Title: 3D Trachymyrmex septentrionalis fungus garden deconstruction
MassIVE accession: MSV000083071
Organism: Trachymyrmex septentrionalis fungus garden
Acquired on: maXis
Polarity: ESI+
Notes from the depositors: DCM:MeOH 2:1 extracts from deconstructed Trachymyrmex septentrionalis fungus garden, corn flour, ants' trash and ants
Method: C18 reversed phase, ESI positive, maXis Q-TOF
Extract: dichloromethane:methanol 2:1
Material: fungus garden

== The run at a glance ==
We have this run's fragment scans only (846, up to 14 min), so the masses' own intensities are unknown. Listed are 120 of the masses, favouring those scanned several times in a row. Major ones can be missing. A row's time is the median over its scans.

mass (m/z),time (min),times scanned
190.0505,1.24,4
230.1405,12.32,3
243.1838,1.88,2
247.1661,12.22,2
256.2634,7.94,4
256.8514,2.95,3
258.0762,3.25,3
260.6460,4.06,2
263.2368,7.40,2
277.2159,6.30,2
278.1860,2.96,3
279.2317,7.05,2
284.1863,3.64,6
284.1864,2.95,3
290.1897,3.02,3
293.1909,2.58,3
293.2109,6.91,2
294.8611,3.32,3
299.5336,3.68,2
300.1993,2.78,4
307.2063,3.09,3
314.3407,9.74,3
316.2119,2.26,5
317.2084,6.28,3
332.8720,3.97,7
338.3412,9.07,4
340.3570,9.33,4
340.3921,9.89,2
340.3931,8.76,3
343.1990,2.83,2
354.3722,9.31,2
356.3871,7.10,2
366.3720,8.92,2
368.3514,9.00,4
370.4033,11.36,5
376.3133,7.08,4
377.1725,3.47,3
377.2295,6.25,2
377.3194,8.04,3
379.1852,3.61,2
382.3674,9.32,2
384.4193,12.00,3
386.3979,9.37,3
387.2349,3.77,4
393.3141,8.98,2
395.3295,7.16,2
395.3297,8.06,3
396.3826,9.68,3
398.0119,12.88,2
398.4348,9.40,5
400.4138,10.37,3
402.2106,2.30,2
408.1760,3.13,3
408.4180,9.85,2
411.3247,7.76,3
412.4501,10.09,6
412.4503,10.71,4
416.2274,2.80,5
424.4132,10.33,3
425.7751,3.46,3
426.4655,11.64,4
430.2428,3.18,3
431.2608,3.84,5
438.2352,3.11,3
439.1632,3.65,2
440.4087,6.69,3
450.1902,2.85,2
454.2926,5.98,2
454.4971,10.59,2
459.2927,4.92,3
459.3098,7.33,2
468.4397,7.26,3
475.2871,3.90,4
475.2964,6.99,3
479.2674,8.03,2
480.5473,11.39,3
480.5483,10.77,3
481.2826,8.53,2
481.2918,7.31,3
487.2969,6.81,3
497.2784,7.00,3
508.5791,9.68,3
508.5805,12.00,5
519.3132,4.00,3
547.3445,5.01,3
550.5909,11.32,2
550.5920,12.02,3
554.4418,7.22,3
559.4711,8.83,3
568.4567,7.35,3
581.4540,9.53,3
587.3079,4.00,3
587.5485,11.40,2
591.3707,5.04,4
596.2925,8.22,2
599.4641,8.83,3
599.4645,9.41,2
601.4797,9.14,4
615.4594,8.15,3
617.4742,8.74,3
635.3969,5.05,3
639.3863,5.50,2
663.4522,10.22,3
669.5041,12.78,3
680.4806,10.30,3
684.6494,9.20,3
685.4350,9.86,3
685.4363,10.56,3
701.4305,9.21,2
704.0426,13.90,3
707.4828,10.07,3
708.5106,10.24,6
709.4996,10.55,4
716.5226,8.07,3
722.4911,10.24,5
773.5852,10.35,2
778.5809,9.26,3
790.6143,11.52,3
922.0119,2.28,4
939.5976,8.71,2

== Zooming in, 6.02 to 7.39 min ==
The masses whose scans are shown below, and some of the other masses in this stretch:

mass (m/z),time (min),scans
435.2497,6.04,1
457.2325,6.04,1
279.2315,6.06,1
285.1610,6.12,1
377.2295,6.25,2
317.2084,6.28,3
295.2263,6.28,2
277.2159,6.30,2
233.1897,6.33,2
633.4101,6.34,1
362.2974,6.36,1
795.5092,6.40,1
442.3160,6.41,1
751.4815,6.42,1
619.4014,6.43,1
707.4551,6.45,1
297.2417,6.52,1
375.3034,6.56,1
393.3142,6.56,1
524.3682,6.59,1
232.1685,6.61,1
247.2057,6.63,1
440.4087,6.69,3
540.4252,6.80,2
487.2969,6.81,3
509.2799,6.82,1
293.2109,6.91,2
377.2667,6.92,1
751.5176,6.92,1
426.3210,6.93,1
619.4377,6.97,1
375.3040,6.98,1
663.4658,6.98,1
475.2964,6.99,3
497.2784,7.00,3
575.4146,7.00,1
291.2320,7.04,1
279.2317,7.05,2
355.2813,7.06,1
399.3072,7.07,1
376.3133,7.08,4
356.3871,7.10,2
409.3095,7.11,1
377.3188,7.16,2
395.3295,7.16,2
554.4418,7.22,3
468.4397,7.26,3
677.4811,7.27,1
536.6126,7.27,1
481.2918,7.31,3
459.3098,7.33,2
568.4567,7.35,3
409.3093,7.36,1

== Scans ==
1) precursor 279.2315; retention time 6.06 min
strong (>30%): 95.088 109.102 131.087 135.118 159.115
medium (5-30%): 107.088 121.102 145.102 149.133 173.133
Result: Composition C18H31O2+; not identified further. Much of the strong signal is not assigned to this ion.

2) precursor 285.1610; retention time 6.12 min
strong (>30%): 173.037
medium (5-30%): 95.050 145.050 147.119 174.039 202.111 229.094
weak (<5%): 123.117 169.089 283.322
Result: Ion C15H26O3P+, likely [M+H]+ of C15H25O3P; structure open. This scan alone may not settle the call. Estimated probability 0.78.
Fragment ions:
- m/z 123.117 C9H15+
- m/z 173.037 C7H10O3P+

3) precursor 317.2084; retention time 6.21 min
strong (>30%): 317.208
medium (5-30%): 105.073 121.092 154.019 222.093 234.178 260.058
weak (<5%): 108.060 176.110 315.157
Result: Composition C18H30NaO3+; not identified further. This ion alone may not settle the call.

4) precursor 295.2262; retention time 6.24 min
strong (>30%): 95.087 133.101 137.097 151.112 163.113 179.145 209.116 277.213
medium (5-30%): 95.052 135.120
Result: Composition C18H31O3+; not identified further. This scan alone may not settle the call.

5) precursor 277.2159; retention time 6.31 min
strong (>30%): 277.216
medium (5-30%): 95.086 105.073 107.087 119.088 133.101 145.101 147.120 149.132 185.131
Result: Composition C18H29O2+; not identified further. This scan alone may not settle the call.

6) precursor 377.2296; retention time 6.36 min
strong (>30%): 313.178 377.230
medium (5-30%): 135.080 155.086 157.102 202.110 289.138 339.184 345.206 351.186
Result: Ion formula probably C20H34NaO5+. This scan alone may not settle the call.

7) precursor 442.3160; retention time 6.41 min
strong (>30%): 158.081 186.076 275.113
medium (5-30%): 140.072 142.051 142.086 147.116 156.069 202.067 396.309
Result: Composition C24H44NO6+; not identified further. This scan alone may not settle the call.

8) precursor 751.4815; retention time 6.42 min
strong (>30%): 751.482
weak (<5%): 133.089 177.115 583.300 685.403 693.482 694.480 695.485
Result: Ion formula probably C36H72NaO14+. This scan alone may not settle the call.

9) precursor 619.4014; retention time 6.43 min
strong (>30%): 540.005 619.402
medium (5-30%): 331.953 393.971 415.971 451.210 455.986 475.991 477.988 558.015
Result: Ion formula probably C30H60NaO11+. Much of the strong signal is not assigned to this ion.

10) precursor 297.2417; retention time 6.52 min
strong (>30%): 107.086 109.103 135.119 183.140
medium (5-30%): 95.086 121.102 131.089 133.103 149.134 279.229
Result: Ion C18H33O3+, likely [M+H]+ of C18H32O3; structure open.

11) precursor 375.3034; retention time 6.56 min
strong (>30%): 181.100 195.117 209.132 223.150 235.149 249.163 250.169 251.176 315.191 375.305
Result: Ion formula probably C28H39+. This ion alone may not settle the call.

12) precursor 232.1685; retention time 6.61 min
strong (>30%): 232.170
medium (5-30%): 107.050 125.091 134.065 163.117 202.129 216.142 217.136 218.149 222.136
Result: Composition C15H22NO+; not identified further. This scan alone may not settle the call.

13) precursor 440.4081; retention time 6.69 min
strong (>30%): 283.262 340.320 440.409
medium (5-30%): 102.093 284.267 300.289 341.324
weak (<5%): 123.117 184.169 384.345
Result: Ion C27H54NO3+, likely [M+H]+ of C27H53NO3; structure open.

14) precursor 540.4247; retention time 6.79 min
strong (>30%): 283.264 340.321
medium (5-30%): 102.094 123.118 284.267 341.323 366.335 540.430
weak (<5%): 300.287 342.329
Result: Ion C31H58NO6+, likely [M+H]+ of C31H57NO6; structure open. Estimated probability 0.81. Likely class: Fatty Acyls.
Ranked candidates for C31H57NO6 [M+H]+:
- CCCCCCCCCCCCCCCC(=O)OCCN1C(C)(C)CC(OC(=O)CCC(=O)O)CC1(C)C (in silico) (23%)
- something else (77%)
Fragment ions:
- m/z 123.118 C9H15+
- m/z 283.264 C18H35O2+
- m/z 340.321 C21H42NO2+
- m/z 540.430 C31H58NO6+ precursor

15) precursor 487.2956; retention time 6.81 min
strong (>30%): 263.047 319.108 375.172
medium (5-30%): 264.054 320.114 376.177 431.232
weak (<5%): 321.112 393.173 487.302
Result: [M+H]+ of C29H43O4P; best candidate, uncertain: CC(C)(C)c1cc2c(c(C(C)(C)C)c1)OP(=O)(O)Oc1c(cc(C(C)(C)C)cc1C(C)(C)C)C2. This scan alone may not settle the call. Estimated probability 0.53.
Ranked candidates for C29H43O4P [M+H]+:
- CC(C)(C)c1cc2c(c(C(C)(C)C)c1)OP(=O)(O)Oc1c(cc(C(C)(C)C)cc1C(C)(C)C)C2 (53%)
- something else (47%)
Fragment ions:
- m/z 263.047 C13H12O4P+
- m/z 319.108 C17H20O4P+
- m/z 375.172 C21H28O4P+
- m/z 487.302 C29H44O4P+ precursor

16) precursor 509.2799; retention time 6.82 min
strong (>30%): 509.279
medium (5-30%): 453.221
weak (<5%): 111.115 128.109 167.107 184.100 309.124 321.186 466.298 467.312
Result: Appears at about the same time as scan 15, and the two masses fit one molecule, C29H43O4P, as [M+H]+ there and [M+Na]+ here. The ion is then C29H43NaO4P+.

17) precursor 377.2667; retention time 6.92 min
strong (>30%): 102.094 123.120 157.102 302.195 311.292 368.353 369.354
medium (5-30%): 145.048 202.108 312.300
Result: Ion formula probably C21H38NaO4+. This ion alone may not settle the call. Much of the strong signal is not assigned to this ion.

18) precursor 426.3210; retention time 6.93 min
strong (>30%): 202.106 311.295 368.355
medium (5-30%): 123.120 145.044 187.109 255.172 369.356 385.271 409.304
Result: Composition C24H44NO5+; not identified further. Much of the strong signal is not assigned to this ion.

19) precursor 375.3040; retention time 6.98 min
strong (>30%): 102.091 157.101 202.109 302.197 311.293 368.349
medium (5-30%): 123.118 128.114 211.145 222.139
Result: Ion formula probably C28H39+. This scan alone may not settle the call. Much of the strong signal is not assigned to this ion.

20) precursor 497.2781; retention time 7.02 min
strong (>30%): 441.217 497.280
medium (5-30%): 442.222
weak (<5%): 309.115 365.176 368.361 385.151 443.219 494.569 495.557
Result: [M+H]+ of C24H40N4O5S; best candidate, uncertain: Cc1c(C)c(S(=O)(=O)NC(N)=NCCCC(N)C(=O)OC(C)(C)C)c(C)c2c1OC(C)(C)CC2. This scan alone may not settle the call. Estimated probability 0.54.
Ranked candidates for C24H40N4O5S [M+H]+:
- Cc1c(C)c(S(=O)(=O)NC(N)=NCCCC(N)C(=O)OC(C)(C)C)c(C)c2c1OC(C)(C)CC2 (54%)
- something else (46%)
Fragment ions:
- m/z 441.217 C20H33N4O5S+
- m/z 497.280 C24H41N4O5S+ precursor

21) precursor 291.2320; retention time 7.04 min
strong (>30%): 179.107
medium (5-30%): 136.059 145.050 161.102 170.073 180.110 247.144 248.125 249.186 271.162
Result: Ion formula probably C19H31O2+. Estimated probability 0.86.
Ranked candidates for C19H30O2 [M+H]+:
- octyl 4-tert-butylbenzoate, CCCCCCCCOC(=O)c1ccc(C(C)(C)C)cc1 (14%)
- 2-ethylhexyl 4-tert-butylbenzoate, CCCCC(CC)COC(=O)c1ccc(C(C)(C)C)cc1 (8%)
- 6-methylheptyl 4-tert-butylbenzoate, CC(C)CCCCCOC(=O)c1ccc(C(C)(C)C)cc1 (7%)
- octyl 4-butylbenzoate, CCCCCCCCOC(=O)c1ccc(CCCC)cc1 (5%)
- something else (66%)
Fragment ions:
- m/z 179.107 C11H15O2+
- m/z 249.186 C16H25O2+

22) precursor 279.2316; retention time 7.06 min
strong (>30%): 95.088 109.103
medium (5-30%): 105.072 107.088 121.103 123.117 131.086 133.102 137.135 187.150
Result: Composition C18H31O2+; not identified further. This scan alone may not settle the call. Much of the strong signal is not assigned to this ion.

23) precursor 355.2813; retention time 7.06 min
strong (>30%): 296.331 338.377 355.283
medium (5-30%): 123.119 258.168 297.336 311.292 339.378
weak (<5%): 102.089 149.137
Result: Ion formula probably C21H39O4+. This scan alone may not settle the call. Much of the strong signal is not assigned to this ion.

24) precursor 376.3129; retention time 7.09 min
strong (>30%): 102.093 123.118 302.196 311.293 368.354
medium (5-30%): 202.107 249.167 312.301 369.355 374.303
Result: Fragments with one fitting formula: 123.118 C9H15+, 102.093 C5H12NO+.

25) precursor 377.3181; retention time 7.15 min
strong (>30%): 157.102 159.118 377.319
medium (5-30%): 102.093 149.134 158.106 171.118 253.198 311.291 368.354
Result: Ion formula probably C28H41+. This ion alone may not settle the call. Estimated probability 0.77.
Fragment ions:
- m/z 157.102 C12H13+
- m/z 159.118 C12H15+
- m/z 171.118 C13H15+
- m/z 377.319 C28H41+ precursor

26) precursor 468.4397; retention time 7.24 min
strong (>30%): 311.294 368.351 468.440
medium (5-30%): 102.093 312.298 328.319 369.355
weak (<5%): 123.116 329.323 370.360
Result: Tentatively CCCCCCCCCCCCCCCCCC(=O)OCCN1C(C)(C)CC(O)CC1(C)C or a related isomer (C29H57NO3, [M+H]+). Estimated probability 0.63. Likely class: Fatty Acyls.
Fragment ions:
- m/z 311.294 C20H39O2+
- m/z 368.351 C23H46NO2+
- m/z 468.440 C29H58NO3+ precursor

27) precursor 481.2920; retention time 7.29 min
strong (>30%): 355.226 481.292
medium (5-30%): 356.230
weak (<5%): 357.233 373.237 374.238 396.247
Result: Ion C28H42NaO5+, likely [M+Na]+ of C28H42O5; structure open. Estimated probability 0.84. Likely class: Prenol lipids.

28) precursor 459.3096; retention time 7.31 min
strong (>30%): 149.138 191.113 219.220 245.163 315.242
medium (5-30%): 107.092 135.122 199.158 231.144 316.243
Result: Comes out with scan 27, and the two masses fit one molecule, C28H42O5, as [M+Na]+ there and [M+H]+ here. So this ion is probably C28H43O5+.

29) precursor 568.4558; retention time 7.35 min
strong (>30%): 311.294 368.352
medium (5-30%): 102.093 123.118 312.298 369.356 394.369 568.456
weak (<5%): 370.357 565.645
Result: Ion C33H62NO6+, likely [M+H]+ of C33H61NO6; structure open. Estimated probability 0.88.
Ranked candidates for C33H61NO6 [M+H]+:
- CCCCCCCCCCCCCCCCCC(=O)OCCN1C(C)(C)CC(OC(=O)CCC(=O)O)CC1(C)C (in silico) (22%)
- something else (78%)
Fragment ions:
- m/z 123.118 C9H15+
- m/z 311.294 C20H39O2+
- m/z 368.352 C23H46NO2+
- m/z 394.369 C25H48NO2+
- m/z 568.456 C33H62NO6+ precursor

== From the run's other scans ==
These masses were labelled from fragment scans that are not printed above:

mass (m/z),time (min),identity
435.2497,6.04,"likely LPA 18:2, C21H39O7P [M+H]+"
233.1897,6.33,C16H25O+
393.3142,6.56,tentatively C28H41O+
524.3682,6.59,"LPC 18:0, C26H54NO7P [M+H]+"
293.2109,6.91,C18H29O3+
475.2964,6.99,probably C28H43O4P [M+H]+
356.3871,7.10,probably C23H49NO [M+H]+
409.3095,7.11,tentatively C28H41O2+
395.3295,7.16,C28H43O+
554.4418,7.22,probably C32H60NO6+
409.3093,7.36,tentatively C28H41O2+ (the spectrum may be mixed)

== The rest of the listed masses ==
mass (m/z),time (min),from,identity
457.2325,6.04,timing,probably [M+Na]+ of the molecule that gives 435.2497 (likely LPA 18:2)
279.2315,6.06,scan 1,probably C18H31O2+ (the spectrum may be mixed)
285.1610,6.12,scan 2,probably C15H25O3P [M+H]+
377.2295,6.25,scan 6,tentatively C20H34NaO5+
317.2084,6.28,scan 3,probably C18H30NaO3+
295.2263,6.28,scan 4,probably C18H31O3+
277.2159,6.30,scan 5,probably C18H29O2+
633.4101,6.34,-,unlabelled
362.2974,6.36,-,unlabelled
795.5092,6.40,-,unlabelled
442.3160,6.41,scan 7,probably C24H44NO6+
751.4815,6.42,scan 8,tentatively C36H72NaO14+
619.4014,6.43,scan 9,tentatively C30H60NaO11+ (the spectrum may be mixed)
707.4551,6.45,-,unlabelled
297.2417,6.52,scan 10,probably C18H32O3 [M+H]+
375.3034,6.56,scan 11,tentatively C28H39+
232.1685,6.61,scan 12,probably C15H22NO+
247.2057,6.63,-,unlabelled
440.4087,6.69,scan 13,probably C27H53NO3 [M+H]+
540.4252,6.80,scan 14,probably C31H57NO6 [M+H]+
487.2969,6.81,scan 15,"tentatively CC(C)(C)c1cc2c(c(C(C)(C)C)c1)OP(=O)(O)Oc1c(cc(C(C)(C)C)cc1C(C)(C)C)C2, C29H43O4P [M+H]+, usually a lab contaminant"
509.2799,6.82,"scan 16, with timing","probably [M+Na]+ of the molecule that gives 487.2969 (C29H43O4P), usually a lab contaminant"
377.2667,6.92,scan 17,tentatively C21H38NaO4+ (the spectrum may be mixed)
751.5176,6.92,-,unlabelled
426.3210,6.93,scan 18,probably C24H44NO5+ (the spectrum may be mixed)
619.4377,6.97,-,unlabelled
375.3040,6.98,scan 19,tentatively C28H39+ (the spectrum may be mixed)
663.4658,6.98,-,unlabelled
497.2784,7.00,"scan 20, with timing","tentatively Cc1c(C)c(S(=O)(=O)NC(N)=NCCCC(N)C(=O)OC(C)(C)C)c(C)c2c1OC(C)(C)CC2, C24H40N4O5S [M+H]+, though it may just be [M+Na]+ of the molecule that gives 475.2964 (C28H43O4P)"
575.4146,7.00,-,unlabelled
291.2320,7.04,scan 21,tentatively C19H31O2+
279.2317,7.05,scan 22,probably C18H31O2+ (the spectrum may be mixed)
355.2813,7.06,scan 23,tentatively C21H39O4+ (the spectrum may be mixed)
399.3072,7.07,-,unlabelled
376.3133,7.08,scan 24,unlabelled
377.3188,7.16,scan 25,tentatively C28H41+
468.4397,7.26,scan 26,"tentatively CCCCCCCCCCCCCCCCCC(=O)OCCN1C(C)(C)CC(O)CC1(C)C or an isomer, C29H57NO3 [M+H]+, usually a lab contaminant"
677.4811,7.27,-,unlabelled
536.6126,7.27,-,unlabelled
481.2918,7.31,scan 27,probably C28H42O5 [M+Na]+
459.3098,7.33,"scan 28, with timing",probably [M+H]+ of the molecule that gives 481.2918 (C28H42O5)
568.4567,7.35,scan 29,probably C33H61NO6 [M+H]+

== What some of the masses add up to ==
- At 6.04 min, 2 masses probably come from one molecule, likely LPA 18:2 (C21H39O7P): 435.2497 [M+H]+ and 457.2325 [M+Na]+.
- At 6.81 min, 2 masses probably come from one molecule, tentatively CC(C)(C)c1cc2c(c(C(C)(C)C)c1)OP(=O)(O)Oc1c(cc(C(C)(C)C)cc1C(C)(C)C)C2 (C29H43O4P), usually a lab contaminant: 487.2969 [M+H]+ and 509.2799 [M+Na]+.
- At 7.31 min, 2 masses probably come from one molecule, C28H42O5: 481.2918 [M+Na]+ and 459.3098 [M+H]+.